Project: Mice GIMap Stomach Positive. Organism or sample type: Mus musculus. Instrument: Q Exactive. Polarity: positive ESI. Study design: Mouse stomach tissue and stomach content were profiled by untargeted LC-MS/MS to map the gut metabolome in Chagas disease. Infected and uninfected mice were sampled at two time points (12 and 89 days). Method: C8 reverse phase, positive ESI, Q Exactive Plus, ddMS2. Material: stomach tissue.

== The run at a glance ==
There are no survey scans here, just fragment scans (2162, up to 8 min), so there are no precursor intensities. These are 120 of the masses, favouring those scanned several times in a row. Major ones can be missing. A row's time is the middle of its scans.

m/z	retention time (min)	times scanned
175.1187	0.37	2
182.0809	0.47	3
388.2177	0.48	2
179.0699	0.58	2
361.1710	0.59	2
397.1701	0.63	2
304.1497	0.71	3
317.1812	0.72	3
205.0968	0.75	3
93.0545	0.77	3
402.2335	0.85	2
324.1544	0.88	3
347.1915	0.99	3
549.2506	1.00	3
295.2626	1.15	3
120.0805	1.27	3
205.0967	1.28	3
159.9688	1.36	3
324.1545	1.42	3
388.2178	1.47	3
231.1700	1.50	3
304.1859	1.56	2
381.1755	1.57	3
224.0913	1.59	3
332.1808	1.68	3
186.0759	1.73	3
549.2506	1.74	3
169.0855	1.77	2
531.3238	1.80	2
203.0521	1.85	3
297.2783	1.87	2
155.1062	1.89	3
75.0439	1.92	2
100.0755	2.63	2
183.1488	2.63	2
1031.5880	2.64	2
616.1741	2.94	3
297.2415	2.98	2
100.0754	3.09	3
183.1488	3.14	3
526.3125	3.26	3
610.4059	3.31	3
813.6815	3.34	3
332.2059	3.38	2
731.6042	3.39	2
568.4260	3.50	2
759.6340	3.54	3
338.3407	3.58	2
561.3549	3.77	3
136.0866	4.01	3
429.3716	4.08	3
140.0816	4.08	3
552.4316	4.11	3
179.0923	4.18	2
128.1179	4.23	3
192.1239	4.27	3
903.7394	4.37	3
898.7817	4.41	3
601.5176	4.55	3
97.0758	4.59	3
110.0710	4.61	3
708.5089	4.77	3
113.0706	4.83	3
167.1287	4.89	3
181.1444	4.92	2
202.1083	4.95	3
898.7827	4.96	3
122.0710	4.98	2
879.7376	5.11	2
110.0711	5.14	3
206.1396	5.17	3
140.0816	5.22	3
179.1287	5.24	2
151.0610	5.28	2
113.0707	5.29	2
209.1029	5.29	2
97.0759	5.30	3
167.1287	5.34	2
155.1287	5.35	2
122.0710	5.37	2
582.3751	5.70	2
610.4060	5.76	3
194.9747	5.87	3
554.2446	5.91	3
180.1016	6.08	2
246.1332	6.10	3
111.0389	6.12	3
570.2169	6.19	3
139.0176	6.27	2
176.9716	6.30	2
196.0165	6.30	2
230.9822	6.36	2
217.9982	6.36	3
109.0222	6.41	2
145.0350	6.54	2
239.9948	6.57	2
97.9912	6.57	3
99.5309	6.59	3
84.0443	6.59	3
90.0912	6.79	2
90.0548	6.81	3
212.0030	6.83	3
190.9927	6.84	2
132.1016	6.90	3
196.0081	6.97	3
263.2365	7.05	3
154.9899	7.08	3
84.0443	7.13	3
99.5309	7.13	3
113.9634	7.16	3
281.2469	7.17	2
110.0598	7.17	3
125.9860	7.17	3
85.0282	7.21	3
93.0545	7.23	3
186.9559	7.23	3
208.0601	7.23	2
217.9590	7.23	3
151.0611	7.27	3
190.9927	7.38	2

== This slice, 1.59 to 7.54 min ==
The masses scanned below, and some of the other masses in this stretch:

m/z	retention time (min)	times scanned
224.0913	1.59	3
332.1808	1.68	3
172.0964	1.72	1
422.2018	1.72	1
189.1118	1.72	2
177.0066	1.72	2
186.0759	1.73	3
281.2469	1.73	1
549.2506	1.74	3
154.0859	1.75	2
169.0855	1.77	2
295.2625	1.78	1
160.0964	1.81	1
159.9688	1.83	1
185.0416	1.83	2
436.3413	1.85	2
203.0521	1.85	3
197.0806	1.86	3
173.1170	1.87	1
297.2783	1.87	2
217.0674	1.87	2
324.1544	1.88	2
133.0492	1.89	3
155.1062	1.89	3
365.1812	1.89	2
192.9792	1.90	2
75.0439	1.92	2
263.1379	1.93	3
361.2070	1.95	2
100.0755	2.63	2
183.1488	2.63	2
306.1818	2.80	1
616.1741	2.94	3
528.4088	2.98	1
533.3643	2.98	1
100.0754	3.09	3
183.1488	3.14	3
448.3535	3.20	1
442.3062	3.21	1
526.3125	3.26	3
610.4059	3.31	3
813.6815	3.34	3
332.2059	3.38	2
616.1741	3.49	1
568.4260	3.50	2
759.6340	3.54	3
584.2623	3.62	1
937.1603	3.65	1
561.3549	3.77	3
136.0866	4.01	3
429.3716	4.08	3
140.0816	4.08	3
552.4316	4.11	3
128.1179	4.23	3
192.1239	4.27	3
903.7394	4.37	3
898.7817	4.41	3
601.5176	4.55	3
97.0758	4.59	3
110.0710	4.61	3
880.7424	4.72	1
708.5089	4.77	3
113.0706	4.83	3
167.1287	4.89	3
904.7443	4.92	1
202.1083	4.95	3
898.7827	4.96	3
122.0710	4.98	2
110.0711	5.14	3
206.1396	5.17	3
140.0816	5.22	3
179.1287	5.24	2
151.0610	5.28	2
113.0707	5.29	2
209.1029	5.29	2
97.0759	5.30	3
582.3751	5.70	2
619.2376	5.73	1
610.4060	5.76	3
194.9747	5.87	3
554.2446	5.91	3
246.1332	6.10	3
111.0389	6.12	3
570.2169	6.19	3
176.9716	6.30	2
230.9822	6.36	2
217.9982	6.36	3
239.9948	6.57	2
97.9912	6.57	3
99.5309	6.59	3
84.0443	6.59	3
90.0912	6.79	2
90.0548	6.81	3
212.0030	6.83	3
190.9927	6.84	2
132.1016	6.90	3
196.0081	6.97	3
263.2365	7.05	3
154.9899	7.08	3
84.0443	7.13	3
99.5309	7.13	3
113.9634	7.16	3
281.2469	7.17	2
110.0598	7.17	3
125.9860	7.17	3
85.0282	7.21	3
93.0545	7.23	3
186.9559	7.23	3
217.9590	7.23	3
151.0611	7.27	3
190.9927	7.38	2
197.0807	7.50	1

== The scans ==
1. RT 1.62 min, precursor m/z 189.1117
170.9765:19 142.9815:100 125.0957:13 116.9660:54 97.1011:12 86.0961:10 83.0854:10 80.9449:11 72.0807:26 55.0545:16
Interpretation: Precursor loses CH2O2 + H2O to 125.0957. Fragments with one fitting formula: 125.0957 C8H13O+, 97.1011 C7H13+, 86.0961 C5H12N+, 83.0854 C6H11+, 72.0807 C4H10N+, 55.0545 C4H7+.

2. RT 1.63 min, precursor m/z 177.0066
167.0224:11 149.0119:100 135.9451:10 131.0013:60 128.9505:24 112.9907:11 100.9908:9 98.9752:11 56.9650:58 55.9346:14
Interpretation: Likely inorganic or metal-containing ion. Confidence 0.80.

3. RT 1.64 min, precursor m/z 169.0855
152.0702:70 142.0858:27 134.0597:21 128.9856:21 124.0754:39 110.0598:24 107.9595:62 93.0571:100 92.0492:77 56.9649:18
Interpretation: Fragments with one fitting formula: 124.0754 C7H10NO+, 110.0598 C6H8NO+, 92.0492 C6H6N+.

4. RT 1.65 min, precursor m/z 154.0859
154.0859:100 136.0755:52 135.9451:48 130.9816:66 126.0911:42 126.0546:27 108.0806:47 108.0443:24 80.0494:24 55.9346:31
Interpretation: The ion is C8H12NO2+. Confidence 0.99.
Fragment ions:
154.0859 C8H12NO2+ (precursor)
136.0755 C8H10NO+ loss of H2O
126.0911 C7H12NO+ loss of CO
126.0546 C6H8NO2+ loss of C2H4
108.0806 C7H10N+ loss of CH2O2
108.0443 C6H6NO+ loss of C2H6O
80.0494 C5H6N+ loss of C3H6O2
Candidates for C8H13NO3 [M+H-H2O]+, with the chance of each:
4-oxo-4-pyrrolidin-2-ylbutanoic acid, O=C(O)CCC(=O)C1CCCN1, p=10%
other, p=90%

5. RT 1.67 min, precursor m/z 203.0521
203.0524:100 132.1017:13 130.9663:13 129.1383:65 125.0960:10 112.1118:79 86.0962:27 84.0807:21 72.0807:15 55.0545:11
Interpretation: No annotation.

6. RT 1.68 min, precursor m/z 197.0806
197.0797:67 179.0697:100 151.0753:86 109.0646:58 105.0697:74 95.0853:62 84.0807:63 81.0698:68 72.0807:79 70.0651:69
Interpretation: Precursor loses H2O to 179.0697, CH2O2 to 151.0753. Fragments with one fitting formula: 151.0753 C9H11O2+, 109.0646 C7H9O+, 105.0697 C8H9+, 95.0853 C7H11+, 81.0698 C6H9+.

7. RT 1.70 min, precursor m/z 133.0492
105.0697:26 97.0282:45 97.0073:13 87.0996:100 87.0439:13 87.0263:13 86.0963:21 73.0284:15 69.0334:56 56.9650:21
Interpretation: Precursor loses 2 H2O to 97.0282, CH2O2 to 87.0439, C2H4O2 to 73.0284, CH2O2 + H2O to 69.0334. Fragments with one fitting formula: 87.0439 C4H7O2+, 73.0284 C3H5O2+, 69.0334 C4H5O+.

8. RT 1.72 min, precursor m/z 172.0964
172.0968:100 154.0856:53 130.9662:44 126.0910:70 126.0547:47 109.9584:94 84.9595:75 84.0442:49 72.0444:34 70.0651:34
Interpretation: Likely formula C8H13NO3 ([M+H]+, ion C8H14NO3+). Confidence 0.78.
Fragment ions:
172.0968 C8H14NO3+ (precursor)
154.0856 C8H12NO2+ loss of H2O
126.0910 C7H12NO+ loss of CH2O2
126.0547 C6H8NO2+ loss of C2H6O
84.0442 C4H6NO+ loss of C4H8O2
72.0444 C3H6NO+
70.0651 C4H8N+

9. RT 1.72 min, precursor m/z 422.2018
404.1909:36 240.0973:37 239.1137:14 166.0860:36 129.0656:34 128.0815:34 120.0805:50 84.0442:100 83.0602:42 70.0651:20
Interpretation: [M+H]+ of C19H27N5O6; probably Gln-Gln-Phe, NC(=O)CCC(N)C(=O)NC(CCC(N)=O)C(=O)NC(Cc1ccccc1)C(=O)O or a near isomer. Confidence 0.72.
Fragment ions:
404.1909 C19H26N5O5+ loss of H2O
240.0973 C10H14N3O4+
239.1137 C10H15N4O3+
166.0860 C9H12NO2+
129.0656 C5H9N2O2+
128.0815 C5H10N3O+
120.0805 C8H10N+
84.0442 C4H6NO+
83.0602 C4H7N2+
70.0651 C4H8N+

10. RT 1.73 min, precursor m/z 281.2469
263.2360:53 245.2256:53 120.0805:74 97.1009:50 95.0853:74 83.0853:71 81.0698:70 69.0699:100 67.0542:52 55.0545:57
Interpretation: Precursor loses H2O to 263.2360, 2 H2O to 245.2256. Fragments with one fitting formula: 97.1009 C7H13+, 95.0853 C7H11+, 83.0853 C6H11+, 81.0698 C6H9+, 69.0699 C5H9+, 67.0542 C5H7+, 55.0545 C4H7+.

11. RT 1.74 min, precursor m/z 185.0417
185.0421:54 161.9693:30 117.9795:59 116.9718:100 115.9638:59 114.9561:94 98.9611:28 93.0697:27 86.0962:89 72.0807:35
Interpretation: Unassigned.

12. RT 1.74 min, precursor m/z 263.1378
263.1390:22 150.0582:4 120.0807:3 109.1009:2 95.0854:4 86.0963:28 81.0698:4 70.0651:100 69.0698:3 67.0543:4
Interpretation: [M+H]+ of C14H18N2O3; probably Prolylyphenylalanine, O=C(O)C(Cc1ccccc1)NC(=O)C1CCCN1 or a near isomer. Confidence 0.78. Class: Carboxylic acids and derivatives.
Fragment ions:
263.1390 C14H19N2O3+ (precursor)
86.0963 C5H12N+
81.0698 C6H9+
70.0651 C4H8N+

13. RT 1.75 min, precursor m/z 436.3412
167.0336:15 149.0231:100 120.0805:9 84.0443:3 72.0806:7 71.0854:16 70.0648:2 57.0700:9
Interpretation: Likely formula C26H42O4 ([M+NH4]+, ion C26H46NO4+). Confidence 0.92. Class: Benzene and substituted derivatives.
Fragment ions:
167.0336 C8H7O4+
149.0231 C8H5O3+
71.0854 C5H11+
57.0700 C4H9+
Candidates for C26H42O4 [M+NH4]+, with the chance of each:
Dinonyl phthalate, CCCCCCCCCOC(=O)c1ccccc1C(=O)OCCCCCCCCC, p=11%
Octyl decyl phthalate, CCCCCCCCCCOC(=O)c1ccccc1C(=O)OCCCCCCCC, p=5%
1-O-heptyl 2-O-undecyl benzene-1,2-dicarboxylate, CCCCCCCCCCCOC(=O)c1ccccc1C(=O)OCCCCCCC, p=4%
bis(2-ethylheptyl) benzene-1,2-dicarboxylate, CCCCCC(CC)COC(=O)c1ccccc1C(=O)OCC(CC)CCCCC, p=3%
other, p=77%

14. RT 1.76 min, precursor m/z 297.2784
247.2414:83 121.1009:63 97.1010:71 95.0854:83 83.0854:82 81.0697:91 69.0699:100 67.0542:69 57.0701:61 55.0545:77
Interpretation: Fragments with one fitting formula: 97.1010 C7H13+, 95.0854 C7H11+, 83.0854 C6H11+, 81.0697 C6H9+, 69.0699 C5H9+, 67.0542 C5H7+, 57.0701 C4H9+, 55.0545 C4H7+.

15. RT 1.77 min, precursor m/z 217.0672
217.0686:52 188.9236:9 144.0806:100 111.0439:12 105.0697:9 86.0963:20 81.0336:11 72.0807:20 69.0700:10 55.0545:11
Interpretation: Fragments with one fitting formula: 144.0806 C10H10N+, 105.0697 C8H9+, 81.0336 C5H5O+, 55.0545 C4H7+.

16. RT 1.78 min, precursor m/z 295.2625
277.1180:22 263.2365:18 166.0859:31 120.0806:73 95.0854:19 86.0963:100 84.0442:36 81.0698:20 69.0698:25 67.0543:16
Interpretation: Precursor loses CH4O to 263.2365. Fragments with one fitting formula: 95.0854 C7H11+, 86.0963 C5H12N+, 84.0442 C4H6NO+, 81.0698 C6H9+, 69.0698 C5H9+, 67.0543 C5H7+.

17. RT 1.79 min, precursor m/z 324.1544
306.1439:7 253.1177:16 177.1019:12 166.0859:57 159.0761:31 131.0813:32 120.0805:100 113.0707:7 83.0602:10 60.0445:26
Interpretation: [M+H]+ of C15H21N3O5; probably Ala-Ser-Phe, CC(N)C(=O)NC(CO)C(=O)NC(Cc1ccccc1)C(=O)O or a near isomer. Confidence 0.77. Class: Polypeptides.
Fragment ions:
306.1439 C15H20N3O4+ loss of H2O
253.1177 C12H17N2O4+ loss of C3H5NO
177.1019 C10H13N2O+
166.0859 C9H12NO2+
159.0761 C6H11N2O3+
131.0813 C5H11N2O2+
120.0805 C8H10N+
113.0707 C5H9N2O+
83.0602 C4H7N2+
60.0445 C2H6NO+

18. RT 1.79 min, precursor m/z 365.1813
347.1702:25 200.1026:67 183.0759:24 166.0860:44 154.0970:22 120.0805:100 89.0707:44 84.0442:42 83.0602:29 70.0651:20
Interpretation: [M+H]+ of C17H24N4O5; probably Ala-Gln-Phe, CC(N)C(=O)NC(CCC(N)=O)C(=O)NC(Cc1ccccc1)C(=O)O or a near isomer. Confidence 0.74.
Fragment ions:
347.1702 C17H23N4O4+ loss of H2O
200.1026 C8H14N3O3+
183.0759 C8H11N2O3+
166.0860 C9H12NO2+
154.0970 C7H12N3O+
120.0805 C8H10N+
89.0707 C3H9N2O+
84.0442 C4H6NO+
83.0602 C4H7N2+
70.0651 C4H8N+

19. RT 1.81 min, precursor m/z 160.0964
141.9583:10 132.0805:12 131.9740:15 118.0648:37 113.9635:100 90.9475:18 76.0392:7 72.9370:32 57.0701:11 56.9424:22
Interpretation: Best ion formula, uncertain: C7H14NO3+. Much of the strong signal is not assigned to this ion.

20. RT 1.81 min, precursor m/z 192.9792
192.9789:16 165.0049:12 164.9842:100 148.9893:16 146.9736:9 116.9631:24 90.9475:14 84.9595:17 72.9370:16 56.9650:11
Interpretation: Reads as iron adduct ion (FeC4H9O5+). Confidence 0.93.

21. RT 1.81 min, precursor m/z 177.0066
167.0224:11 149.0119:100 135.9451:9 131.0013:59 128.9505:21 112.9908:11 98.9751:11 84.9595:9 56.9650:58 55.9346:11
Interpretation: Likely inorganic or metal-containing ion. Confidence 0.80.

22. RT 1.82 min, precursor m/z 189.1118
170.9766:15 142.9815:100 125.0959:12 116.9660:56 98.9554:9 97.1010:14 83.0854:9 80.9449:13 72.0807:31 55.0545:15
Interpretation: Likely formula C9H16O4 ([M+H]+, ion C9H17O4+). Much of the strong signal is not assigned to this ion.

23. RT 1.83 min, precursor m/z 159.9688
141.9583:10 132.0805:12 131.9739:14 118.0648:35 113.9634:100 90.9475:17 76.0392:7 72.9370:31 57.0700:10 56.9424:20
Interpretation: Reads as iron adduct ion (FeC3H6NO3+). Confidence 0.97.

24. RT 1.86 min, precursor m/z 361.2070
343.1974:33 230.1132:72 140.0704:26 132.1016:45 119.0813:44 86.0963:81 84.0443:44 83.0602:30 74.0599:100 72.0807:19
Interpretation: Likely formula C15H28N4O6 ([M+H]+, ion C15H29N4O6+). Confidence 0.99.
Fragment ions:
343.1974 C15H27N4O5+ loss of H2O
230.1132 C9H16N3O4+
140.0704 C7H10NO2+
132.1016 C6H14NO2+
119.0813 C4H11N2O2+
86.0963 C5H12N+
84.0443 C4H6NO+
83.0602 C4H7N2+
74.0599 C3H8NO+
72.0807 C4H10N+
Candidates for C15H28N4O6 [M+H]+, with the chance of each:
Thr-Gln-Leu, CC(C)CC(NC(=O)C(CCC(N)=O)NC(=O)C(N)C(C)O)C(=O)O, p=17%
Thr-Gln-Ile, CCC(C)C(NC(=O)C(CCC(N)=O)NC(=O)C(N)C(C)O)C(=O)O, p=9%
other, p=74%

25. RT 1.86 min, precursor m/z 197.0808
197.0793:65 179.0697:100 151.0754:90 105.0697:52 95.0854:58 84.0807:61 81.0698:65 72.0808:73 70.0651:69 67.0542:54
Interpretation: Precursor loses H2O to 179.0697, CH2O2 to 151.0754. Fragments with one fitting formula: 151.0754 C9H11O2+, 105.0697 C8H9+, 95.0854 C7H11+, 81.0698 C6H9+, 67.0542 C5H7+.

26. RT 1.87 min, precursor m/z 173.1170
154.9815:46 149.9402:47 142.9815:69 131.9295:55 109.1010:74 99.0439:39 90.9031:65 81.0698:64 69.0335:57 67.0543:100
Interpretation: Precursor loses CH2O2 + H2O to 109.1010. Fragments with one fitting formula: 109.1010 C8H13+, 99.0439 C5H7O2+, 81.0698 C6H9+, 69.0335 C4H5O+, 67.0543 C5H7+.

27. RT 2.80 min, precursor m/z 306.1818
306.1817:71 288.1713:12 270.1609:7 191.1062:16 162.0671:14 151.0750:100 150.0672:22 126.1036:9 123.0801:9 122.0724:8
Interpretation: Formula candidates: C15H29ClNO3+, score 0.19. Precursor loses H2O to 288.1713. Fragments with one fitting formula: 123.0801 C8H11O+.

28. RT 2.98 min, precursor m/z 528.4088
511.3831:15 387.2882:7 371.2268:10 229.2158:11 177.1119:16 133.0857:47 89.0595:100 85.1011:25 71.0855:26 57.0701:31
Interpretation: [M+NH4]+ of C26H54O9; probably CCCCCCCCCCOCCOCCOCCOCCOCCOCCOCCOCCO or a near isomer. Confidence 0.71. Class: Organooxygen compounds.
Fragment ions:
511.3831 C26H55O9+ loss of NH3
371.2268 C16H35O9+
229.2158 C14H29O2+
177.1119 C8H17O4+
133.0857 C6H13O3+
89.0595 C4H9O2+
85.1011 C6H13+
71.0855 C5H11+
57.0701 C4H9+

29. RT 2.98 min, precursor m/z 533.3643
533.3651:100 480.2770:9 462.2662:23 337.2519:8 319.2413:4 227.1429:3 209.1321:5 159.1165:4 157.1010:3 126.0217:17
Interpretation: Comes out with scan 28, and together they fit one molecule, C26H54O9, as [M+NH4]+ there and [M+Na]+ here. That would make the ion C26H54NaO9+.

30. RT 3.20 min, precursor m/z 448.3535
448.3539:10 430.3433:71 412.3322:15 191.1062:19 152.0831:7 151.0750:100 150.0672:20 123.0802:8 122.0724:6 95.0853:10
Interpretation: Formula candidates: C26H46N3O3+, score 0.61. The first would be C26H45N3O3 as [M+H]+. Assuming C26H46N3O3+: fragments: 430.3433 C26H44N3O2+, 412.3322 C26H42N3O+, 191.1062 C12H15O2+, 151.0750 C9H11O2+, 123.0802 C8H11O+, 95.0853 C7H11+. Precursor loses H2O to 430.3433, 2 H2O to 412.3322.

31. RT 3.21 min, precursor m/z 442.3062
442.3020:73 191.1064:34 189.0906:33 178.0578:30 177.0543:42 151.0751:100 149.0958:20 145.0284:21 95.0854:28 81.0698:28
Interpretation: Formula candidates: C26H40N3O3+, score 0.20. Fragments with one fitting formula: 149.0958 C10H13O+, 95.0854 C7H11+, 81.0698 C6H9+.

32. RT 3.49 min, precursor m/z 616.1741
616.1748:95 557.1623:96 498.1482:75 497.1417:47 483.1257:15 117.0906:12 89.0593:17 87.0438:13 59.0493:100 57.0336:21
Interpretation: Formula candidates: C40H26NO6+, score 0.14. Fragments with one fitting formula: 117.0906 C6H13O2+, 89.0593 C4H9O2+, 87.0438 C4H7O2+, 59.0493 C3H7O+, 57.0336 C3H5O+.

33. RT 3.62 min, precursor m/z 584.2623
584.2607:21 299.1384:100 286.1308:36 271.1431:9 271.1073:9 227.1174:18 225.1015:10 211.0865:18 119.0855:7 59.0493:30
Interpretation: Fragments with one fitting formula: 119.0855 C9H11+, 59.0493 C3H7O+.

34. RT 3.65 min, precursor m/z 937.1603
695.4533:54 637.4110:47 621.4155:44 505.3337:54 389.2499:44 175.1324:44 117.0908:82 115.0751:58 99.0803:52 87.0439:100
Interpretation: Fragments with one fitting formula: 117.0908 C6H13O2+, 115.0751 C6H11O2+, 99.0803 C6H11O+, 87.0439 C4H7O2+.

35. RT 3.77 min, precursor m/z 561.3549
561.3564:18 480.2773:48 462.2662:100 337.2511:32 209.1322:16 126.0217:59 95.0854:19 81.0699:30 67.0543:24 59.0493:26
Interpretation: Best ion formula, uncertain: C28H53N2O7S+. Confidence 0.60.
Fragment ions:
561.3564 C28H53N2O7S+ (precursor)
480.2773 C26H42NO5S+
462.2662 C26H40NO4S+
337.2511 C16H37N2O3S+
126.0217 C2H8NO3S+
95.0854 C7H11+
81.0699 C6H9+
67.0543 C5H7+
59.0493 C3H7O+

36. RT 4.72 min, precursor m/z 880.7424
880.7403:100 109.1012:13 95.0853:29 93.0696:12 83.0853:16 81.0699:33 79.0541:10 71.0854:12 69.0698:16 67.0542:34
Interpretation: Best ion formula, uncertain: C55H100NaO6+.

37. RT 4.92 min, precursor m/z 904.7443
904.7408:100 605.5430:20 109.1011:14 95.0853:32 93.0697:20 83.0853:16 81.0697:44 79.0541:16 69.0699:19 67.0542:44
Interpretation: Best ion formula, uncertain: C57H100NaO6+.

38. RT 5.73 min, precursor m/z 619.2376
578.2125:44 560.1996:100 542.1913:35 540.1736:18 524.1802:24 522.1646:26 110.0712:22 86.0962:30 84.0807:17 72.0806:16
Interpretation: Fragments with one fitting formula: 110.0712 C5H8N3+, 86.0962 C5H12N+, 84.0807 C5H10N+, 72.0806 C4H10N+.

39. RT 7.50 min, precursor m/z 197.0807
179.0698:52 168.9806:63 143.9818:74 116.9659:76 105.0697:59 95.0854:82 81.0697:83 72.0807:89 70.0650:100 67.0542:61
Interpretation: Precursor loses H2O to 179.0698. Fragments with one fitting formula: 105.0697 C8H9+, 95.0854 C7H11+, 81.0697 C6H9+, 67.0542 C5H7+.

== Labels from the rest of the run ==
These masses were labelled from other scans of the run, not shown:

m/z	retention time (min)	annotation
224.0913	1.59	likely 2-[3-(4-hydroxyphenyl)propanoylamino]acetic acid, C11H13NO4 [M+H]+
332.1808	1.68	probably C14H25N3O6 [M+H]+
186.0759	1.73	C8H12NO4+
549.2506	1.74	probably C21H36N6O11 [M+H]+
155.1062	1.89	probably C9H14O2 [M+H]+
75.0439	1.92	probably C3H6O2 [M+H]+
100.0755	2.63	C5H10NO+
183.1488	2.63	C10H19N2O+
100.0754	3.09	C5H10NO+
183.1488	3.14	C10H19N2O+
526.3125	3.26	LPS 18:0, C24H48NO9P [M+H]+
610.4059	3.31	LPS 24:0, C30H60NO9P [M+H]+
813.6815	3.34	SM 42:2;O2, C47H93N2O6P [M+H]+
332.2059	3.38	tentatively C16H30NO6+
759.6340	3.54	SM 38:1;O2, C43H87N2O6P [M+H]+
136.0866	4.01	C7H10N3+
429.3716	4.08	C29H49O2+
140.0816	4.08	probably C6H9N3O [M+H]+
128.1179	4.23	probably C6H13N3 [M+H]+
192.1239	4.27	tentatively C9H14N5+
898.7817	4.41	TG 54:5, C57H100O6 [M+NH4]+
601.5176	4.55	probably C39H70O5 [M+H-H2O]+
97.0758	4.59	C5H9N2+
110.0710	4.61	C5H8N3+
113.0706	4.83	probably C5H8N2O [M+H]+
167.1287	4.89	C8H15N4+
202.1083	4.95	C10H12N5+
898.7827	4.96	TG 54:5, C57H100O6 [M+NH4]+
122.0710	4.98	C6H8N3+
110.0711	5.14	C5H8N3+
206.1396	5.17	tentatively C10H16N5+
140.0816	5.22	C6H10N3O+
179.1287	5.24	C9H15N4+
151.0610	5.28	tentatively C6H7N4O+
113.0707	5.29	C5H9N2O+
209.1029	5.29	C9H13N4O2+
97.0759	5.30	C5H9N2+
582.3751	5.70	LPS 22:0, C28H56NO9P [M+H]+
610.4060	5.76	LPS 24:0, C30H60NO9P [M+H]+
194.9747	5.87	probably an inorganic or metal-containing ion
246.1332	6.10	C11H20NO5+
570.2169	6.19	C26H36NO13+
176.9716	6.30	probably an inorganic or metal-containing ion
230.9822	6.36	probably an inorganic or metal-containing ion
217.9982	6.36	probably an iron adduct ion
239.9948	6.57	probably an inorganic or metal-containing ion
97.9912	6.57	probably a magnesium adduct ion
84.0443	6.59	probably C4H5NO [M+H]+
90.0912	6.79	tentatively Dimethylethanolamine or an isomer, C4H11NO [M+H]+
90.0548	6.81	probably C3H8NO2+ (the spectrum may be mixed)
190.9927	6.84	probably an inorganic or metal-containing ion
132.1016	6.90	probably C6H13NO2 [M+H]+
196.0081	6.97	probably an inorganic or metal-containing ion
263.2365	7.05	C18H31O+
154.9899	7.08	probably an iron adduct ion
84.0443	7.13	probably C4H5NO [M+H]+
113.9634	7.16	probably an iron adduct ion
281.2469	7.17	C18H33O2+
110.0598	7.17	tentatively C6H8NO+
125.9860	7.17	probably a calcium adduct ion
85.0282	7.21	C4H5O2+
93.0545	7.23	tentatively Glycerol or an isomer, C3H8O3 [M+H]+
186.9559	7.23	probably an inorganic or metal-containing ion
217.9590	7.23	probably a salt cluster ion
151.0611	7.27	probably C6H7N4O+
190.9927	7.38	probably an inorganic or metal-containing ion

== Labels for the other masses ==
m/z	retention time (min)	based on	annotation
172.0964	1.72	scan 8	probably C8H13NO3 [M+H]+
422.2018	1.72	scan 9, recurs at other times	likely Gln-Gln-Phe or an isomer, C19H27N5O6 [M+H]+ (perhaps background, or a peak's tail)
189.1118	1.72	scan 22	probably C9H16O4 [M+H]+ (the spectrum may be mixed)
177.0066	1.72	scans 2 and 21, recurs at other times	probably an inorganic or metal-containing ion (perhaps background, or a peak's tail)
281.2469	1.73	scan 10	not assigned
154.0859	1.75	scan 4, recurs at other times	C8H12NO2+ (perhaps background, or a peak's tail)
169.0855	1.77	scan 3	not assigned
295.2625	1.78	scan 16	not assigned
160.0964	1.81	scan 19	tentatively C7H14NO3+ (the spectrum may be mixed)
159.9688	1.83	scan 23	probably an iron adduct ion
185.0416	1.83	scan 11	not assigned
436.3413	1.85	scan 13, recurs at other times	probably C26H42O4 [M+NH4]+ (perhaps background, or a peak's tail)
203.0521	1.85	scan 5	not assigned
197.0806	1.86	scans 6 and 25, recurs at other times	not assigned (perhaps background, or a peak's tail)
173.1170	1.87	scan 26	not assigned
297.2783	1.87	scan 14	not assigned
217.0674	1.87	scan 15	not assigned
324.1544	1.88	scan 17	likely Ala-Ser-Phe or an isomer, C15H21N3O5 [M+H]+
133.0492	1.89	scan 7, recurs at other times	not assigned (perhaps background, or a peak's tail)
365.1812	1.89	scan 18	likely Ala-Gln-Phe or an isomer, C17H24N4O5 [M+H]+
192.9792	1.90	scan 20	probably an iron adduct ion
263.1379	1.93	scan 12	likely Prolylyphenylalanine or an isomer, C14H18N2O3 [M+H]+
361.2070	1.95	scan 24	probably C15H28N4O6 [M+H]+
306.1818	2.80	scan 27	not assigned
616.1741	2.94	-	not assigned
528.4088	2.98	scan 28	likely CCCCCCCCCCOCCOCCOCCOCCOCCOCCOCCOCCO or an isomer, C26H54O9 [M+NH4]+, usually a lab contaminant
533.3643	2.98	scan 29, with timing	probably [M+Na]+ of the molecule that gives 528.4088 (likely CCCCCCCCCCOCCOCCOCCOCCOCCOCCOCCOCCO or an isomer), usually a lab contaminant
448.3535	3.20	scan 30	not assigned
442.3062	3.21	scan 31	not assigned
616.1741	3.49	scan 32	not assigned
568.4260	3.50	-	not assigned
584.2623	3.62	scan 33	not assigned
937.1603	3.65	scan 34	not assigned
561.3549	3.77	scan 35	tentatively C28H53N2O7S+
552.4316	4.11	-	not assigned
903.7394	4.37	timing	probably [M+Na]+ of the molecule that gives 898.7817 (TG 54:5)
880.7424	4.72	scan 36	perhaps an isotope peak of C55H100NaO6+
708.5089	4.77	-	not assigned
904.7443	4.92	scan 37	perhaps an isotope peak of C57H100NaO6+
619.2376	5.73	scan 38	not assigned
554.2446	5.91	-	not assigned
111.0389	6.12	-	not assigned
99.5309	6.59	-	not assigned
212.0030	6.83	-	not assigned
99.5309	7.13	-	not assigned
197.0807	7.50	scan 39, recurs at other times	not assigned (perhaps background, or a peak's tail)

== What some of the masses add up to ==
- At 2.98 min, 2 masses probably come from one molecule, likely CCCCCCCCCCOCCOCCOCCOCCOCCOCCOCCOCCO or an isomer (C26H54O9), usually a lab contaminant: 528.4088 [M+NH4]+ and 533.3643 [M+Na]+.
- At 4.41 min, 2 masses probably come from one molecule, TG 54:5 (C57H100O6): 898.7817 [M+NH4]+ and 903.7394 [M+Na]+.